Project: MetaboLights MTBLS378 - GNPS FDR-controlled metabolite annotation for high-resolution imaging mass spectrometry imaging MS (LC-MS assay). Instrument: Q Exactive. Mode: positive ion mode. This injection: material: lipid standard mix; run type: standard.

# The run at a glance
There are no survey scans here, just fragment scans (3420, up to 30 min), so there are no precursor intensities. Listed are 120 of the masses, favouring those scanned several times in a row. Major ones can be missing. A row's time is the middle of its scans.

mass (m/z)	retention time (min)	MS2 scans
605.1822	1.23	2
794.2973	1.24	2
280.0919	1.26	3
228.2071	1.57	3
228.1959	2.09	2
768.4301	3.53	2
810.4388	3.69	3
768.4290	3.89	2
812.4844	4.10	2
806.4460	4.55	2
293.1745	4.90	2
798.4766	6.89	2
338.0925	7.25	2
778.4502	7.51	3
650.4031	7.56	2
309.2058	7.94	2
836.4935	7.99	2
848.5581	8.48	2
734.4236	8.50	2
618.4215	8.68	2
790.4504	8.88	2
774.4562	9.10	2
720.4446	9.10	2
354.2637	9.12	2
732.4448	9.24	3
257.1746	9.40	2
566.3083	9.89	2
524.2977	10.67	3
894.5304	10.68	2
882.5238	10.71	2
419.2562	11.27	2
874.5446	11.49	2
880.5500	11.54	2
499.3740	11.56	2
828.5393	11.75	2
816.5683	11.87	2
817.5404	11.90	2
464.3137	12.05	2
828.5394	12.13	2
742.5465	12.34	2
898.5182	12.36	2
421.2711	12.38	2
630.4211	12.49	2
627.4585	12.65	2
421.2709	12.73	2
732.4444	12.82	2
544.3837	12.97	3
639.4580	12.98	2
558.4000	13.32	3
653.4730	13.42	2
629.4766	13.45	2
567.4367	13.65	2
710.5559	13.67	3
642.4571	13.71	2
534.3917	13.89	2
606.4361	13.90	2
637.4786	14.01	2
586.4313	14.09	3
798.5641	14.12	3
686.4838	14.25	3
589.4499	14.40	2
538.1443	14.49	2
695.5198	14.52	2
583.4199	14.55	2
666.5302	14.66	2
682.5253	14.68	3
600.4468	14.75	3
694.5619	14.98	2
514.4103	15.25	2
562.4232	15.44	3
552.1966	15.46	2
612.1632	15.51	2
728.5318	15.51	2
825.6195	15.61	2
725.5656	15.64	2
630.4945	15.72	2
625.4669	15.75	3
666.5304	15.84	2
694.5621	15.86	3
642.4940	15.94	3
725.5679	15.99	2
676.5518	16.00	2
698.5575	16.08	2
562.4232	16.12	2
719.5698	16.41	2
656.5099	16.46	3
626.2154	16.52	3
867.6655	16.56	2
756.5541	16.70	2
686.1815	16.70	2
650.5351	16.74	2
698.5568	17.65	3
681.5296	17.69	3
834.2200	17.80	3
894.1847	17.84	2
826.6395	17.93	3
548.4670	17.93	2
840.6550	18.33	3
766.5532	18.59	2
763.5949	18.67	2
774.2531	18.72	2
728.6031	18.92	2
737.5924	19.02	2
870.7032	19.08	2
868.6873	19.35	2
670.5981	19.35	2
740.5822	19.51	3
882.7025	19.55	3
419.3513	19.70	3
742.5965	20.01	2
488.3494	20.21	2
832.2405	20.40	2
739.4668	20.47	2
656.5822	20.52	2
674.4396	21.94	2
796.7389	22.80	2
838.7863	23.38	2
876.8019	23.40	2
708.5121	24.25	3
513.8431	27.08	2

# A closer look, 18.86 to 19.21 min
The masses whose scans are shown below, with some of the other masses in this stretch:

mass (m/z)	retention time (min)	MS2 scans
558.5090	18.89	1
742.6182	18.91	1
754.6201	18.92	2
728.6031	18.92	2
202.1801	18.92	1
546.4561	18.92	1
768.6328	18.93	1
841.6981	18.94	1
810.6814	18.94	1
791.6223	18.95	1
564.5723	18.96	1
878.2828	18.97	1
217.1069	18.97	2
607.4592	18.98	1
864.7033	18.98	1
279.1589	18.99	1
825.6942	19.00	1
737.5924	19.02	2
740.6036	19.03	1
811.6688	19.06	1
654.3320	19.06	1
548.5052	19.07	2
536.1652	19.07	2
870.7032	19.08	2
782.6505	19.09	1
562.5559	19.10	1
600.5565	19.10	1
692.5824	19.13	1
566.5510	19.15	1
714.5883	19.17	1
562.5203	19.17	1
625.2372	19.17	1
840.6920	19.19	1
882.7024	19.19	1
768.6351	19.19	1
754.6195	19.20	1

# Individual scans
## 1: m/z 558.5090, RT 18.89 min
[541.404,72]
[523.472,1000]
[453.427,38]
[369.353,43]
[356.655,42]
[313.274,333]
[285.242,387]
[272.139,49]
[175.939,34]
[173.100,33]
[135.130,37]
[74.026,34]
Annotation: diacylglycerol; DG 14:0_16:0; C33H64O5; [M+NH4]+.

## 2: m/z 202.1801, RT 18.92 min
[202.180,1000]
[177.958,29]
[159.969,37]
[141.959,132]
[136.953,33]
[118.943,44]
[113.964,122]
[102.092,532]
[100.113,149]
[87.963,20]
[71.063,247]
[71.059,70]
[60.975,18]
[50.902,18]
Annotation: Ion formula probably C11H24NO2+. This scan alone may not settle the call.
Possible structures for C11H23NO2 [M+H]+ (probability):
  4-Hydroxy-1-(2-hydroxyethyl)-2,2,6,6-tetramethylpiperidine, CC1(C)CC(O)CC(C)(C)N1CCO, p=13%
  not listed, p=87%

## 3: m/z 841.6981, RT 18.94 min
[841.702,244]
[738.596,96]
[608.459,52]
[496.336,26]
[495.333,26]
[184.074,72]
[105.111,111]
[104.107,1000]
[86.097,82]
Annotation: By mass alone: 104.107 C5H14NO+, 86.097 C5H12N+. Often a marker: 104.107 (choline); isomers are possible.

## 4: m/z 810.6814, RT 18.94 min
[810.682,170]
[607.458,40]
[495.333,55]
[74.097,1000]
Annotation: Ion formula probably C48H92NO8+. This scan alone may not settle the call.

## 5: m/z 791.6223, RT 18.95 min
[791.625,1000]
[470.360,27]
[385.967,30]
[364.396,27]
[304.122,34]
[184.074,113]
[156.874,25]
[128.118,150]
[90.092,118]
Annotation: By mass alone: 128.118 C6H14N3+, 90.092 C4H12NO+.

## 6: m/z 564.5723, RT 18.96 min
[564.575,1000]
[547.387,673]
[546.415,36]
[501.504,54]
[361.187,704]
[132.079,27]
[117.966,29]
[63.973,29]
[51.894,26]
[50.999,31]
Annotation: Ion formula probably C37H74NO2+. This scan alone may not settle the call.

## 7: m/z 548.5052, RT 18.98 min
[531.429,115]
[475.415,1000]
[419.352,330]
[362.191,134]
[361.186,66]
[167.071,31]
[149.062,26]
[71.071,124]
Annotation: Tentatively Irganox 1076, CCCCCCCCCCCCCCCCCCOC(=O)CCc1cc(C(C)(C)C)c(O)c(C(C)(C)C)c1 or a related isomer (C35H62O3, [M+NH4]+). Likely class: Fatty Acyls. This scan alone may not settle the call.

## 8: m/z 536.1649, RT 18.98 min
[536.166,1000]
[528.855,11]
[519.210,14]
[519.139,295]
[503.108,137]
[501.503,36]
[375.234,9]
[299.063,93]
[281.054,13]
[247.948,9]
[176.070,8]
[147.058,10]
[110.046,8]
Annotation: Reads as siloxane background ion. This scan alone may not settle the call.

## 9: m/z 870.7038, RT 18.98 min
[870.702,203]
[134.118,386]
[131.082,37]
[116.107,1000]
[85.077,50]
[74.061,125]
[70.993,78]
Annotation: By mass alone: 134.118 C6H16NO2+, 116.107 C6H14NO+, 85.077 C4H9N2+, 74.061 C3H8NO+.

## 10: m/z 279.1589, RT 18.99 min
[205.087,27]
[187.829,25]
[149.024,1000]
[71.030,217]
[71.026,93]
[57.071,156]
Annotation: Ion formula probably C16H23O4+. This scan alone may not settle the call.
Possible structures for C16H22O4 [M+H]+ (probability):
  O=C1CCC2(CC1)OOC1(O2)C2CC3CC(C2)CC1C3, p=37%
  Diisobutyl phthalate, CC(C)COC(=O)c1ccccc1C(=O)OCC(C)C, p=14%
  Dibutyl phthalate, CCCCOC(=O)c1ccccc1C(=O)OCCCC, p=5%
  not listed, p=44%

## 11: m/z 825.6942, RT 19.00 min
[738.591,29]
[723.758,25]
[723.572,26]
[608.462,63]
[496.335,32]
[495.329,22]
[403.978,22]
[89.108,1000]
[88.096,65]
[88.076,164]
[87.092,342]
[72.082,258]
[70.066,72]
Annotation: By mass alone: 89.108 C4H13N2+, 88.076 C4H10NO+, 87.092 C4H11N2+, 72.082 C4H10N+.

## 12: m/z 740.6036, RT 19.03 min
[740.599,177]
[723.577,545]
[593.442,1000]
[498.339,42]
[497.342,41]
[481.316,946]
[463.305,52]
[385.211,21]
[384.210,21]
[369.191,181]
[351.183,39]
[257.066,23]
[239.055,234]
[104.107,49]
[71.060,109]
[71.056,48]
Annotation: Losses from the precursor: NH3 to 723.577. By mass alone: 71.060 C3H7N2+.

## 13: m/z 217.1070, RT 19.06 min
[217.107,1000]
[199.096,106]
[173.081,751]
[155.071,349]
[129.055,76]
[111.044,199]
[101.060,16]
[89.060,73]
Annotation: Losses from the precursor: H2O to 199.096. Tentatively Lactone G (AA-DEG), O=C1CCCCC(=O)OCCOCCO1 or a related isomer (C10H16O5, [M+H]+).
Possible structures (probability):
  Lactone G (AA-DEG), O=C1CCCCC(=O)OCCOCCO1 as [M+H]+, p=32%
  bis(2-hydroxyethyl) hexanedioate, O=C(CCCCC(=O)OCCO)OCCO as [M+H-H2O]+, p=7%
  6-[2-(2-hydroxyethoxy)ethoxy]-6-oxohexanoic acid, O=C(O)CCCCC(=O)OCCOCCO as [M+H-H2O]+, p=6%
  not listed, p=55%

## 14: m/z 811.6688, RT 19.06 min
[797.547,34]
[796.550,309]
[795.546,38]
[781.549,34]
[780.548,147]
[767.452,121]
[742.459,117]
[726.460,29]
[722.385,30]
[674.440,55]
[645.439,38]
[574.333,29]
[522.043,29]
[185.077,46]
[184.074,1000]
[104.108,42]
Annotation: [M+H]+ of SM 42:3;O2, C47H91N2O6P (rule-based lipid annotation). Sum composition; the individual chains are not resolved.

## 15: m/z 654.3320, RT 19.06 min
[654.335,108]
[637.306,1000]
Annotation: Ion formula probably C33H54NO8P2+. This scan alone may not settle the call.
Possible structures for C33H50O8P2 [M+NH4]+ (probability):
  CC(C)(C)c1ccc(OP2(=O)OCC3(CO2)COP(=O)(Oc2ccc(C(C)(C)C)cc2C(C)(C)C)OC3)c(C(C)(C)C)c1, p=33%
  not listed, p=67%

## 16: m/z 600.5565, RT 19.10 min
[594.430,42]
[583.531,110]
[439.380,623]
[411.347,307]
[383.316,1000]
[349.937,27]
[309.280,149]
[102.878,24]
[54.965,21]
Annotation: Candidate ion formulas, none certain: C36H74NO5+ 0.09.

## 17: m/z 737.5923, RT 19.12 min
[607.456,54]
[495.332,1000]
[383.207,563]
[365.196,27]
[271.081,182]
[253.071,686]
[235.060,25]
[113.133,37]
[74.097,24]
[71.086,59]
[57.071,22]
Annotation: Candidate ion formulas, none certain: C42H82NaO8+ 0.33.

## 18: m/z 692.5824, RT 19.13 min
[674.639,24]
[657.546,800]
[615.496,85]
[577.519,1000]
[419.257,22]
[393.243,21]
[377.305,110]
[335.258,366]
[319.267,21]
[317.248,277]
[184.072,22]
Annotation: Candidate ion formulas, none certain: C42H78NO6+ 0.29.

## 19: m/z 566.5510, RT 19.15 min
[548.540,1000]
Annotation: Tentatively the lipid Cer 36:1;O2 (C36H71NO3, [M+H]+).

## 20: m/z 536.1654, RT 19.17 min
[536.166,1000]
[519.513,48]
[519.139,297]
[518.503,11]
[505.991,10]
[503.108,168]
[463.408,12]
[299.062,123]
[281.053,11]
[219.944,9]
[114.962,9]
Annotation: Reads as siloxane background ion. This scan alone may not settle the call.

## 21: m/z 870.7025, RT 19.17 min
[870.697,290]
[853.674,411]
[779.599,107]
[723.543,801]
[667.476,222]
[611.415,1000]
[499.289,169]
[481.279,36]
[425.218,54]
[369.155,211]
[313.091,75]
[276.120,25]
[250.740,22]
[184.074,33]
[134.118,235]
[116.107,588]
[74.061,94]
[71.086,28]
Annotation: Losses from the precursor: NH3 to 853.674. By mass alone: 134.118 C6H16NO2+, 116.107 C6H14NO+.

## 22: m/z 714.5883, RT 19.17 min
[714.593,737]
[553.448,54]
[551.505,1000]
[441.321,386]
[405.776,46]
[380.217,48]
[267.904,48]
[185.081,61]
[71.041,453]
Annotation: Assigned ions: 553.448 C33H61O6+, 551.505 C35H67O4+, 441.321 C25H45O6+, 185.081 C9H13O4+. C41H80NO8+; most likely C41H76O8 as [M+NH4]+. No structure assigned.

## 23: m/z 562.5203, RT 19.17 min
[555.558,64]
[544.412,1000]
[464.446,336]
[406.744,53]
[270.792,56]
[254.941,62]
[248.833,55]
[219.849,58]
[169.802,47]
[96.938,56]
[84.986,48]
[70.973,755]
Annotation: Reads as inorganic or metal-containing ion.

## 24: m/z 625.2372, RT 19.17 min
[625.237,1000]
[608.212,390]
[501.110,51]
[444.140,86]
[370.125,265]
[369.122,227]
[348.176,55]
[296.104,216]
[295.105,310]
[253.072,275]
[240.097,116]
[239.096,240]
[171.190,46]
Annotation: Candidate ion formulas, none certain: C28H41N4O8S2+ 0.10.

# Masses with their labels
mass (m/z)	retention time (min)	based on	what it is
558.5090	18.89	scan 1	DG 14:0_16:0, C33H64O5 [M+NH4]+
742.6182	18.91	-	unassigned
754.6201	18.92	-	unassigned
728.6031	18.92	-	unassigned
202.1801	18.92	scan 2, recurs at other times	tentatively C11H24NO2+ (perhaps background, or a peak's tail)
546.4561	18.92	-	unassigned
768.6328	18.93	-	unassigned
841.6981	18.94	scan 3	unassigned
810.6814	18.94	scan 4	tentatively C48H92NO8+
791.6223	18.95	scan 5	unassigned
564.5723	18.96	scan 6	tentatively C37H74NO2+
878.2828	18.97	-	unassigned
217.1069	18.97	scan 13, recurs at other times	tentatively Lactone G (AA-DEG) or an isomer, C10H16O5 [M+H]+, usually a lab contaminant (perhaps background, or a peak's tail)
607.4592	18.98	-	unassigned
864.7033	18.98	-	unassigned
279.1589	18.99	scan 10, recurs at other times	tentatively C16H23O4+ (perhaps background, or a peak's tail)
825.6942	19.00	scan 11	unassigned
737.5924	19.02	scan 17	unassigned
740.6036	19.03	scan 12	unassigned
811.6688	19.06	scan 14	SM 42:3;O2, C47H91N2O6P [M+H]+
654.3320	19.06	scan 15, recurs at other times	tentatively C33H54NO8P2+ (perhaps background, or a peak's tail)
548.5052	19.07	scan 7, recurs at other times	tentatively Irganox 1076 or an isomer, C35H62O3 [M+NH4]+, usually a lab contaminant (perhaps background, or a peak's tail)
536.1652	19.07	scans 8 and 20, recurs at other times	probably a siloxane background ion (perhaps background, or a peak's tail)
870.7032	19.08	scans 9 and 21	unassigned
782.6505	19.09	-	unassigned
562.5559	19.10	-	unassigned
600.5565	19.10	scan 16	unassigned
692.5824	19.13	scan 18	unassigned
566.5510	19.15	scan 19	tentatively Cer 36:1;O2, C36H71NO3 [M+H]+
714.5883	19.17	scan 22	probably C41H76O8 [M+NH4]+
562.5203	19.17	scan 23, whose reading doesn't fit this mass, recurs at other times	unassigned (perhaps background, or a peak's tail)
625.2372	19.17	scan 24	unassigned
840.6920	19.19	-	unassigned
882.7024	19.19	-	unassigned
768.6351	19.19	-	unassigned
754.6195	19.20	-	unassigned